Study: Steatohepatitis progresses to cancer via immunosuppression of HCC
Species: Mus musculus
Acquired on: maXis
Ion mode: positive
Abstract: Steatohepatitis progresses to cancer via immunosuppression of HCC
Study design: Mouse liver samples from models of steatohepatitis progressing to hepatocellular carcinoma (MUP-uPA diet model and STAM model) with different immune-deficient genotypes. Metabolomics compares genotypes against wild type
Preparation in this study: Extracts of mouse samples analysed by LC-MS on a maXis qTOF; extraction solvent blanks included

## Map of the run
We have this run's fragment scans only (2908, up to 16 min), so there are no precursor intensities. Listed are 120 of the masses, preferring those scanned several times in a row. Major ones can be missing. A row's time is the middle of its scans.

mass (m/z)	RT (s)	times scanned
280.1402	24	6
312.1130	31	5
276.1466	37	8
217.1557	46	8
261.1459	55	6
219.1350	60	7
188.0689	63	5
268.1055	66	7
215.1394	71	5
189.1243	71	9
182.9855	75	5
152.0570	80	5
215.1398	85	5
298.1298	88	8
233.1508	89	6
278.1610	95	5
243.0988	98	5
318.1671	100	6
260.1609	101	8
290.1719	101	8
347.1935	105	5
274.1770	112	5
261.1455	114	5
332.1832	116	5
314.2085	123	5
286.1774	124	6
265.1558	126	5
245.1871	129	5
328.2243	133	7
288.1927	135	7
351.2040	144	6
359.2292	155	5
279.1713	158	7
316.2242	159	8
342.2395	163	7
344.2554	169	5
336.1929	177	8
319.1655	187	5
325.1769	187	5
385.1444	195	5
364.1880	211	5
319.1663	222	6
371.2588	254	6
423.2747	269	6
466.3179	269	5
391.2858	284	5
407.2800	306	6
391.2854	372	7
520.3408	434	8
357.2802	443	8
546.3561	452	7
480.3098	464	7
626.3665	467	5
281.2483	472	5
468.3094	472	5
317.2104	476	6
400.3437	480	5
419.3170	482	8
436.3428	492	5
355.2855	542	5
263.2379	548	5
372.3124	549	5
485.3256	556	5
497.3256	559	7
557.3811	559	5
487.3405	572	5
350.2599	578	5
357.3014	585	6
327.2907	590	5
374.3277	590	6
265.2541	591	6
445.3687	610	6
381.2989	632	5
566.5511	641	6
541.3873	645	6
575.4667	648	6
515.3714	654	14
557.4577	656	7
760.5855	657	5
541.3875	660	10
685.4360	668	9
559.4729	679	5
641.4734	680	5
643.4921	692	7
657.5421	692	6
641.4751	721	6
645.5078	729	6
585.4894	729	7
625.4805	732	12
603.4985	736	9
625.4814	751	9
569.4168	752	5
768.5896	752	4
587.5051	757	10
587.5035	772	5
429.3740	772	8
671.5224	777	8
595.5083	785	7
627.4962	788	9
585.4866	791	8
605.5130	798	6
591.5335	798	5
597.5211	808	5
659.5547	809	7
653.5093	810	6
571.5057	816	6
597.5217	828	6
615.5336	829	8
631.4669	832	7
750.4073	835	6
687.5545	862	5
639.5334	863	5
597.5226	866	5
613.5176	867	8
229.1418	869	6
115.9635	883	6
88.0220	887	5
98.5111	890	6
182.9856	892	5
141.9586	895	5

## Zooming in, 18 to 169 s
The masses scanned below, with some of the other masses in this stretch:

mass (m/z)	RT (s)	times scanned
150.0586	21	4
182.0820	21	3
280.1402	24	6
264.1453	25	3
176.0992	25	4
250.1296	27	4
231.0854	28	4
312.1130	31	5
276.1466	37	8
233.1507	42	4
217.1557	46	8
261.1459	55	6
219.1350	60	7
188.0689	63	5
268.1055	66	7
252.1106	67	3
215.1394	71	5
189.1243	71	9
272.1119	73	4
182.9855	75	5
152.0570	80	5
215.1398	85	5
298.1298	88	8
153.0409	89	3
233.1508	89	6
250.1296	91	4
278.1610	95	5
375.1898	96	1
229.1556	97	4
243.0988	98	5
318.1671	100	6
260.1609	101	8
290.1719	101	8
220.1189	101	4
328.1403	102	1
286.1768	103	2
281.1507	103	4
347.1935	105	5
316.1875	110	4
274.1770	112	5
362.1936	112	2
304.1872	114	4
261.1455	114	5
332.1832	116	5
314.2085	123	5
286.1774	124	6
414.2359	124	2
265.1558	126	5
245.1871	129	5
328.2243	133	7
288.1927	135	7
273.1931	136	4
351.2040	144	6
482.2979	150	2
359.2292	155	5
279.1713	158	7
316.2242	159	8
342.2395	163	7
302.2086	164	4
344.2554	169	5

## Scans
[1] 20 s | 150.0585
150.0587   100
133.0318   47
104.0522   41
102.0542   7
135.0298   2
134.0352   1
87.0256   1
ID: Best structure, with high confidence: Methionine, CSCCC(N)C(=O)O (C5H11NO2S, [M+H]+). (p = 0.91). Class: Carboxylic acids and derivatives.
Annotated peaks: 102.0542: C4H8NO2+ (loss of CH4S) | 104.0522: C4H10NS+ (loss of CH2O2) | 133.0318: C5H9O2S+ (loss of NH3) | 150.0587: C5H12NO2S+ (precursor)
Ranked candidates for C5H11NO2S [M+H]+: Methionine, CSCCC(N)C(=O)O 0.91 | none of these 0.09

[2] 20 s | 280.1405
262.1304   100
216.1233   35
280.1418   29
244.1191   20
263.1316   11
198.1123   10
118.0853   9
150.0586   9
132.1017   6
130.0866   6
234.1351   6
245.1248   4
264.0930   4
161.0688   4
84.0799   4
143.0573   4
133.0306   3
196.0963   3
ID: Ion formula probably C11H22NO7+. (p = 0.51).
Annotated peaks: 118.0853: C5H12NO2+ | 130.0866: C6H12NO2+ | 132.1017: C6H14NO2+ | 198.1123: C10H16NO3+ | 216.1233: C10H18NO4+ (loss of CH2O2 + H2O) | 234.1351: C10H20NO5+ (loss of CH2O2) | 244.1191: C11H18NO5+ (loss of 2 H2O) | 262.1304: C11H20NO6+ (loss of H2O) | 280.1418: C11H22NO7+ (precursor)

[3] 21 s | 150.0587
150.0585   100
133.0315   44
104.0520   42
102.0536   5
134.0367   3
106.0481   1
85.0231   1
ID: Best structure, with high confidence: Methionine, CSCCC(N)C(=O)O (C5H11NO2S, [M+H]+). (p = 0.91). Class: Carboxylic acids and derivatives.
Annotated peaks: 104.0520: C4H10NS+ (loss of CH2O2) | 133.0315: C5H9O2S+ (loss of NH3) | 150.0585: C5H12NO2S+ (precursor)
Ranked candidates for C5H11NO2S [M+H]+: Methionine, CSCCC(N)C(=O)O 0.91 | none of these 0.09

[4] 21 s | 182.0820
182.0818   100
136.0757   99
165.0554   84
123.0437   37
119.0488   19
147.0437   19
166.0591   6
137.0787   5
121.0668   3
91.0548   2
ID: Level 2: Tyrosine | C9H11NO3 | [M+H]+ | NC(Cc1ccc(O)cc1)C(=O)O.
Annotated peaks: 91.0548: C7H7+ (loss of C2H5NO3) | 119.0488: C8H7O+ (loss of CH5NO2) | 123.0437: C7H7O2+ (loss of C2H5NO) | 136.0757: C8H10NO+ (loss of CH2O2) | 147.0437: C9H7O2+ (loss of H2O + NH3) | 165.0554: C9H9O3+ (loss of NH3) | 182.0818: C9H12NO3+ (precursor)

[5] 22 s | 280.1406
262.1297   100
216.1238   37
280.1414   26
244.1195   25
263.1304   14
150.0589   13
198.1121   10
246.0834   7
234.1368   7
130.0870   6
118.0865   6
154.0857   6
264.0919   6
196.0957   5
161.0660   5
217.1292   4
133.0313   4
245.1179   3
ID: Ion C11H22NO7+, likely [M+H]+ of C11H21NO7; structure open. (p = 0.98). Class: Carboxylic acids and derivatives.
Annotated peaks: 118.0865: C5H12NO2+ | 130.0870: C6H12NO2+ | 154.0857: C8H12NO2+ | 196.0957: C10H14NO3+ | 198.1121: C10H16NO3+ | 216.1238: C10H18NO4+ (loss of CH2O2 + H2O) | 244.1195: C11H18NO5+ (loss of 2 H2O) | 262.1297: C11H20NO6+ (loss of H2O) | 280.1414: C11H22NO7+ (precursor)
Ranked candidates for C11H21NO7 [M+H]+: N-(1-Deoxy-1-fructosyl)valine, CC(C)C(NCC1(O)OC(CO)C(O)C1O)C(=O)O 0.23 | CC(C)C(NCC(=O)C(O)C(O)C(O)CO)C(=O)O 0.12 | N-(1-deoxy-fructopyranos-1-yl)-valine betaine, CC(C)C(NCC1(O)OCC(O)C(O)C1O)C(=O)O 0.09 | CC(C)C(NC(C=O)C(O)C(O)C(O)CO)C(=O)O 0.07 | none of these 0.49

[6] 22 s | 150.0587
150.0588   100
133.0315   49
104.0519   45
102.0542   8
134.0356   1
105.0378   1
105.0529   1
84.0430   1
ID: Best structure, with high confidence: Methionine, CSCCC(N)C(=O)O (C5H11NO2S, [M+H]+). (p = 0.91). Class: Carboxylic acids and derivatives.
Annotated peaks: 102.0542: C4H8NO2+ (loss of CH4S) | 104.0519: C4H10NS+ (loss of CH2O2) | 133.0315: C5H9O2S+ (loss of NH3) | 150.0588: C5H12NO2S+ (precursor)
Ranked candidates for C5H11NO2S [M+H]+: Methionine, CSCCC(N)C(=O)O 0.91 | none of these 0.09

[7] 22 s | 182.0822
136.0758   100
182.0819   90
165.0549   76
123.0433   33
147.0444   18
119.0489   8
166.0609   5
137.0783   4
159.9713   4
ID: [M+H]+, C9H11NO3, NC(Cc1ccc(O)cc1)C(=O)O, Tyrosine [level 2]. (Carboxylic acids and derivatives).
Annotated peaks: 119.0489: C8H7O+ (loss of CH5NO2) | 123.0433: C7H7O2+ (loss of C2H5NO) | 136.0758: C8H10NO+ (loss of CH2O2) | 147.0444: C9H7O2+ (loss of H2O + NH3) | 165.0549: C9H9O3+ (loss of NH3) | 182.0819: C9H12NO3+ (precursor)

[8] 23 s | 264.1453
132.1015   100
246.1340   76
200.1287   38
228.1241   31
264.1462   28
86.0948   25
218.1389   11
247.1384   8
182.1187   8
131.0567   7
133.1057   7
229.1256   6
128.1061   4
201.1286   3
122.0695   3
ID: Ion C11H22NO6+, likely [M+H]+ of C11H21NO6; structure open. (p = 0.95). Class: Carboxylic acids and derivatives.
Annotated peaks: 132.1015: C6H14NO2+ | 182.1187: C10H16NO2+ | 200.1287: C10H18NO3+ (loss of CH2O2 + H2O) | 218.1389: C10H20NO4+ (loss of CH2O2) | 228.1241: C11H18NO4+ (loss of 2 H2O) | 246.1340: C11H20NO5+ (loss of H2O)
Ranked candidates for C11H21NO6 [M+H]+: CC(C)CC(NCC(=O)C(O)C(O)CO)C(=O)O 0.19 | CC(C)CC(NCC1(O)OCC(O)C1O)C(=O)O (in silico) 0.11 | CCC(C)C(NCC(=O)C(O)C(O)CO)C(=O)O 0.04 | none of these 0.66

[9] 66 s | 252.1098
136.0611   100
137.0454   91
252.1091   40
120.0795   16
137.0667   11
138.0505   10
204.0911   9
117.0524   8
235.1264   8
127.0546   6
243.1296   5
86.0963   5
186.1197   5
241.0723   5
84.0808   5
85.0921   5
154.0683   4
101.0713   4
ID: Ion C10H14N5O3+, likely [M+H]+ of C10H13N5O3; structure open. (p = 0.93).
Annotated peaks: 84.0808: C5H10N+ | 101.0713: C4H9N2O+ | 120.0795: C8H10N+ | 136.0611: C5H6N5+ | 137.0454: C5H5N4O+ | 252.1091: C10H14N5O3+ (precursor)
Ranked candidates for C10H13N5O3 [M+H]+: cordycepin, Nc1ncnc2c1ncn2C1OC(CO)CC1O 0.10 | 5'-deoxyadenosine, CC1OC(n2cnc3c(N)ncnc32)C(O)C1O 0.05 | Oxetanocin A, Nc1ncnc2c1ncn2C1OC(CO)C1CO 0.03 | none of these 0.82

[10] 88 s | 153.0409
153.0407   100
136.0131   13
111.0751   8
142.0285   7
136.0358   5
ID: [M+H]+ of C5H4N4O2; a weak lead is Oxypurinol, O=c1nc2[nH][nH]cc-2c(=O)[nH]1 or something close to it.

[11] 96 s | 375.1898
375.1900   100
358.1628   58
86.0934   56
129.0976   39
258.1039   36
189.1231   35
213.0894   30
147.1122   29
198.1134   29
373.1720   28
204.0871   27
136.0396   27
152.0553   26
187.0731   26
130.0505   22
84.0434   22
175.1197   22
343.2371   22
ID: Ion formula probably C15H27N4O7+. A better scan would help confirm this. (p = 0.63).
Annotated peaks: 84.0434: C4H6NO+ | 130.0505: C5H8NO3+ | 136.0396: C7H6NO2+ | 147.1122: C6H15N2O2+ | 152.0553: C4H10NO5+ | 175.1197: C6H15N4O2+ | 187.0731: C10H9N3O+• | 189.1231: C8H17N2O3+ | 198.1134: C10H16NO3+ | 204.0871: C8H14NO5+ | 358.1628: C15H24N3O7+ (loss of NH3) | 375.1900: C15H27N4O7+ (precursor)

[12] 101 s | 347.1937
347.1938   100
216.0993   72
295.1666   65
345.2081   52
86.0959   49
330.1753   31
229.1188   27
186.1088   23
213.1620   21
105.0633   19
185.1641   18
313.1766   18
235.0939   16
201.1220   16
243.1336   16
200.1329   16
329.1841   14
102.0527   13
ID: Composition C14H27N4O6+; not identified further. A better scan would help confirm this.

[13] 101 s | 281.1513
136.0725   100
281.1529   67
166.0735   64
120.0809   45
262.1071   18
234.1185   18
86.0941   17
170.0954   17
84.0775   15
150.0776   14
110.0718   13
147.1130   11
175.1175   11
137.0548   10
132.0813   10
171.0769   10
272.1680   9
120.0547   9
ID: Tentative formulas, best first: C14H21N2O4+ 0.64. If right, neutral C14H20N2O4, [M+H]+. Under C14H21N2O4+: assigned product ions: 171.0769 C7H11N2O3+, 170.0954 C12H12N+, 147.1130 C6H15N2O2+, 137.0548 C3H9N2O4+, 132.0813 C9H10N+, 120.0809 C8H10N+. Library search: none.

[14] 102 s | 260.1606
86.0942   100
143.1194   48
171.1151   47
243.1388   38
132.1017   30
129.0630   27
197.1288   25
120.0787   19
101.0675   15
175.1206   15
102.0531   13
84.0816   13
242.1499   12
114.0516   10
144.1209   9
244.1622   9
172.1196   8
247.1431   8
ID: Ion C11H22N3O4+, likely [M+H]+ of C11H21N3O4; structure open.

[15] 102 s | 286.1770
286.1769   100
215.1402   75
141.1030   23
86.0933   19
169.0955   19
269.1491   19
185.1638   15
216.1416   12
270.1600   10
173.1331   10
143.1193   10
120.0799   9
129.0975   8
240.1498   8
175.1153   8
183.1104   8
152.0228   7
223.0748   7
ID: [M+H]+ of C13H23N3O4; a weak lead is Ala-Pro-Val, CC(N)C(=O)N1CCCC1C(=O)NC(C(=O)O)C(C)C or something close to it. (p = 0.61). Class: Carboxylic acids and derivatives. A better scan would help confirm this.
Annotated peaks: 120.0799: C8H10N+ | 141.1030: C7H13N2O+ | 185.1638: C10H21N2O+ | 215.1402: C10H19N2O3+ (loss of C3H5NO) | 269.1491: C13H21N2O4+ (loss of NH3) | 286.1769: C13H24N3O4+ (precursor)

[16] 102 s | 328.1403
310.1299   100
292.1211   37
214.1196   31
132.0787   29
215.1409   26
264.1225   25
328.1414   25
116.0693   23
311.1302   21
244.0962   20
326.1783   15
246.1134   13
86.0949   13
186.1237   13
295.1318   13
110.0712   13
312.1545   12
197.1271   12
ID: Ion C15H22NO7+, likely [M+H]+ of C15H21NO7; structure open. A better scan would help confirm this. (p = 0.75).
Annotated peaks: 244.0962: C14H14NO3+ | 246.1134: C14H16NO3+ | 264.1225: C14H18NO4+ (loss of CH2O2 + H2O) | 310.1299: C15H20NO6+ (loss of H2O) | 328.1414: C15H22NO7+ (precursor)

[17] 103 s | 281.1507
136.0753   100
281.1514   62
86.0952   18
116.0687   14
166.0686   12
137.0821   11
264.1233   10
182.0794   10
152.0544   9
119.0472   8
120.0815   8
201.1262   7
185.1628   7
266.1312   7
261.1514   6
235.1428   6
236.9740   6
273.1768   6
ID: [M+H]+ of C14H20N2O4; a weak lead is Tyrosyl-Valine, CC(C)C(NC(=O)C(N)Cc1ccc(O)cc1)C(=O)O or something close to it. (p = 0.65). Class: Carboxylic acids and derivatives.
Annotated peaks: 86.0952: C5H12N+ | 120.0815: C8H10N+ | 136.0753: C8H10NO+ | 235.1428: C13H19N2O2+ (loss of CH2O2) | 264.1233: C14H18NO4+ (loss of NH3) | 281.1514: C14H21N2O4+ (precursor)
Ranked candidates for C14H20N2O4 [M+H]+: Tyrosyl-Valine, CC(C)C(NC(=O)C(N)Cc1ccc(O)cc1)C(=O)O 0.42 | CCCC(N)C(=O)NC(Cc1ccc(O)cc1)C(=O)O 0.04 | CCCC(NC(=O)C(N)Cc1ccc(O)cc1)C(=O)O (in silico) 0.04 | none of these 0.50

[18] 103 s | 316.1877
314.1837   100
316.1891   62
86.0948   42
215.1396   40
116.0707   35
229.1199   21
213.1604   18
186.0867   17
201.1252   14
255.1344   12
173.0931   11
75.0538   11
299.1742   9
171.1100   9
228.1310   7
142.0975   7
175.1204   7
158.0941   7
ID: Ion formula probably C14H26N3O5+. (p = 0.59).
Annotated peaks: 116.0707: C5H10NO2+ | 142.0975: C6H12N3O+ | 173.0931: C7H13N2O3+ | 186.0867: C7H12N3O3+ | 201.1252: C12H15N3+• | 213.1604: C11H21N2O2+ | 215.1396: C10H19N2O3+ | 229.1199: C10H17N2O4+ (loss of C4H9NO) | 255.1344: C12H19N2O4+ (loss of C2H7NO) | 316.1891: C14H26N3O5+ (precursor)

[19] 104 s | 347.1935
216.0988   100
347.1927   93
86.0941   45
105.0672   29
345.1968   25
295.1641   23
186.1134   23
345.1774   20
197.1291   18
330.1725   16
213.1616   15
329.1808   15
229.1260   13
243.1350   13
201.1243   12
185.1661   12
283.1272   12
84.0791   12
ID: Ion formula probably C14H27N4O6+. A better scan would help confirm this. (p = 0.83).
Annotated peaks: 185.1661: C10H21N2O+ | 186.1134: C9H16NO3+ | 197.1291: C10H17N2O2+ | 201.1243: C9H17N2O3+ | 216.0988: C8H14N3O4+ | 243.1350: C11H19N2O4+ | 283.1272: C13H19N2O5+ | 329.1808: C14H25N4O5+ (loss of H2O) | 347.1927: C14H27N4O6+ (precursor)
Ranked candidates: Ser-Gln-Leu, CC(C)CC(NC(=O)C(CCC(N)=O)NC(=O)C(N)CO)C(=O)O as [M+H]+ 0.10 | Ser-Gln-Ile, CCC(C)C(NC(=O)C(CCC(N)=O)NC(=O)C(N)CO)C(=O)O as [M+H]+ 0.04 | COC(=O)C=CC(=O)NCC(NC(=O)C(N)CC(C)C)C(=O)O as [M+NH4]+ 0.03 | none of these 0.83

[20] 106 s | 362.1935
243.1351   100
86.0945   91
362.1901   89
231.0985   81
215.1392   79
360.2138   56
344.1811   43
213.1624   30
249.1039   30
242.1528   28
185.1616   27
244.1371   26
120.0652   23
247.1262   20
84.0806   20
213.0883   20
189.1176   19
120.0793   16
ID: Ion C15H28N3O7+, likely [M+H]+ of C15H27N3O7; structure open. (p = 0.96).
Annotated peaks: 84.0806: C5H10N+ | 120.0652: C4H10NO3+ | 213.0883: C9H13N2O4+ | 215.1392: C10H19N2O3+ | 231.0985: C9H15N2O5+ | 243.1351: C11H19N2O4+ | 344.1811: C15H26N3O6+ (loss of H2O) | 362.1901: C15H28N3O7+ (precursor)

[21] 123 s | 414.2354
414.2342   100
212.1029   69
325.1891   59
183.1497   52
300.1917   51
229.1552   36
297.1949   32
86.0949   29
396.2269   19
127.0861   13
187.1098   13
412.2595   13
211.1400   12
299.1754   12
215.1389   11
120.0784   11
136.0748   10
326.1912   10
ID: Ion C18H32N5O6+, likely [M+H]+ of C18H31N5O6; structure open. (p = 0.97).
Annotated peaks: 127.0861: C6H11N2O+ | 136.0748: C8H10NO+ | 183.1497: C10H19N2O+ | 187.1098: C11H13N3+• | 211.1400: C6H19N4O4+ | 212.1029: C9H14N3O3+ | 215.1389: C10H19N2O3+ | 229.1552: C11H21N2O3+ | 299.1754: C16H21N5O+• | 300.1917: C14H26N3O4+ | 396.2269: C18H30N5O5+ (loss of H2O) | 414.2342: C18H32N5O6+ (precursor)

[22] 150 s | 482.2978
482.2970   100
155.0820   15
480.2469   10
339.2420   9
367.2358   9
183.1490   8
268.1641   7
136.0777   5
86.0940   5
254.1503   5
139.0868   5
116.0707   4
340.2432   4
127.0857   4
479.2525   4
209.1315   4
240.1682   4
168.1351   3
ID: Ion C23H40N5O6+, likely [M+H]+ of C23H39N5O6; structure open. (p = 0.93). Class: Polypeptides.
Annotated peaks: 116.0707: C5H10NO2+ | 127.0857: C6H11N2O+ | 139.0868: C7H11N2O+ | 155.0820: C7H11N2O2+ | 183.1490: C10H19N2O+ | 209.1315: C16H17+ | 240.1682: C7H22N5O4+ | 254.1503: C12H20N3O3+ | 268.1641: C13H22N3O3+ | 339.2420: C22H31N2O+ | 367.2358: C18H31N4O4+ | 482.2970: C23H40N5O6+ (precursor)

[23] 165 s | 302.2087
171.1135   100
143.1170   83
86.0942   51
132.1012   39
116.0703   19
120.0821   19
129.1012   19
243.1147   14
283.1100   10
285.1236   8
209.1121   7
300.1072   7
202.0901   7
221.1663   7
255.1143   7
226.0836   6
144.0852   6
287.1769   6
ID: Ion formula probably C14H28N3O4+. A better scan would help confirm this. (p = 0.75).
Annotated peaks: 116.0703: C5H10NO2+ | 129.1012: C6H13N2O+ | 132.1012: C6H14NO2+ | 143.1170: C7H15N2O+ | 171.1135: C8H15N2O2+ | 221.1663: C13H21N2O+
Ranked candidates for C14H27N3O4 [M+H]+: Gly-Leu-Leu, CC(C)CC(NC(=O)C(CC(C)C)NC(=O)CN)C(=O)O 0.13 | Gly-Ile-Leu, CCC(C)C(NC(=O)CN)C(=O)NC(CC(C)C)C(=O)O 0.07 | Gly-Leu-Ile, CCC(C)C(NC(=O)C(CC(C)C)NC(=O)CN)C(=O)O 0.05 | Gly-Ile-Ile, CCC(C)C(NC(=O)C(NC(=O)CN)C(C)CC)C(=O)O 0.04 | CC(C)CC(N)C(=O)NCC(=O)NC(CC(C)C)C(=O)O 0.04 | none of these 0.67

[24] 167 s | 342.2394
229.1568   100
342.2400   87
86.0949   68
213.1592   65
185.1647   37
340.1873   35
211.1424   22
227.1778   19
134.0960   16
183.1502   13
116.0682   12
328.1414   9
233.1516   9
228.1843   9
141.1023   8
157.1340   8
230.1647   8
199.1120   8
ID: [M+H]+ of C17H31N3O4; a weak lead is diprotin A, CCC(C)C(N)C(=O)N1CCCC1C(=O)NC(C(=O)O)C(C)CC or something close to it. (p = 0.58). Class: Carboxylic acids and derivatives.
Annotated peaks: 134.0960: C9H12N+ | 141.1023: C7H13N2O+ | 157.1340: C8H17N2O+ | 183.1502: C10H19N2O+ | 185.1647: C10H21N2O+ | 199.1120: C14H15O+ | 211.1424: C11H19N2O2+ | 213.1592: C11H21N2O2+ | 229.1568: C14H19N3+• | 230.1647: C14H20N3+ | 342.2400: C17H32N3O4+ (precursor)
Ranked candidates for C17H31N3O4 [M+H]+: diprotin A, CCC(C)C(N)C(=O)N1CCCC1C(=O)NC(C(=O)O)C(C)CC 0.15 | none of these 0.85

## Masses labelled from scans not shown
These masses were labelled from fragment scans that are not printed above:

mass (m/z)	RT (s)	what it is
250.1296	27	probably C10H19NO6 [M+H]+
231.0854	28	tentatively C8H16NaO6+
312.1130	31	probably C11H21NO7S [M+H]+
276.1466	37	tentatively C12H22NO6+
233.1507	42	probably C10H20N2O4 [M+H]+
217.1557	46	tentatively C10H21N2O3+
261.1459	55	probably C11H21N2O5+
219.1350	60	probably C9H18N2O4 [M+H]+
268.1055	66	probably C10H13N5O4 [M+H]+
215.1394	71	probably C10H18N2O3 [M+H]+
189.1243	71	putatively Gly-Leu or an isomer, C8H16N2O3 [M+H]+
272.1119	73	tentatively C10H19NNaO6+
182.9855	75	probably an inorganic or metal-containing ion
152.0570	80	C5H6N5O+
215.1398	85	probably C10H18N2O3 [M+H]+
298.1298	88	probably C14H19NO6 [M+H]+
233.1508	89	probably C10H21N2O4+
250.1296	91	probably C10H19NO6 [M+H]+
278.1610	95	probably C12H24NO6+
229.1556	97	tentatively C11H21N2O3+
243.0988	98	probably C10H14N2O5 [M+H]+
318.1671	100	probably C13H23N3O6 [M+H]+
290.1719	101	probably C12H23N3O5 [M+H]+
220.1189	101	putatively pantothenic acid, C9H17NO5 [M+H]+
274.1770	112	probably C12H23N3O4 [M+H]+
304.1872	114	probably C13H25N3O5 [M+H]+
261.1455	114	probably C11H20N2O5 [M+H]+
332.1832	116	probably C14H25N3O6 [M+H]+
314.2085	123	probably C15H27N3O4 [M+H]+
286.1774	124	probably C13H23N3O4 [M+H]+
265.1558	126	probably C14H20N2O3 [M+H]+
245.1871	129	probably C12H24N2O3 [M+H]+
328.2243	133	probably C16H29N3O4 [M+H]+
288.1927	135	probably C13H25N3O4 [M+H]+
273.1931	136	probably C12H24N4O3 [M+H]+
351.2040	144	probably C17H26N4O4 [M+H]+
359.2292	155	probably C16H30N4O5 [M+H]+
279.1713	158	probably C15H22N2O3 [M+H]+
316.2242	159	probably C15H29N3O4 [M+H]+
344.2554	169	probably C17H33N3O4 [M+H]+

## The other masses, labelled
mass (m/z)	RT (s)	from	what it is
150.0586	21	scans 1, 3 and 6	Methionine, C5H11NO2S [M+H]+
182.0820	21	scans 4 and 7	putatively Tyrosine, C9H11NO3 [M+H]+
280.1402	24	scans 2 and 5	probably C11H21NO7 [M+H]+
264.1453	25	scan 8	probably C11H21NO6 [M+H]+
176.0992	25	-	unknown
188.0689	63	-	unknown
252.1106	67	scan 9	probably C10H13N5O3 [M+H]+
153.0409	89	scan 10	tentatively Oxypurinol or an isomer, C5H4N4O2 [M+H]+
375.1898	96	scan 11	tentatively C15H27N4O7+
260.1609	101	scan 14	probably C11H21N3O4 [M+H]+
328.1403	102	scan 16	probably C15H21NO7 [M+H]+
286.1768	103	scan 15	tentatively Ala-Pro-Val or an isomer, C13H23N3O4 [M+H]+
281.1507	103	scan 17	tentatively Tyrosyl-Valine or an isomer, C14H20N2O4 [M+H]+
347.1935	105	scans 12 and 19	probably C14H27N4O6+
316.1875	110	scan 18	tentatively C14H26N3O5+
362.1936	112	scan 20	probably C15H27N3O7 [M+H]+
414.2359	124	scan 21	probably C18H31N5O6 [M+H]+
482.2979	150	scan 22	probably C23H39N5O6 [M+H]+
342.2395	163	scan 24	tentatively diprotin A or an isomer, C17H31N3O4 [M+H]+
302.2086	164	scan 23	tentatively C14H28N3O4+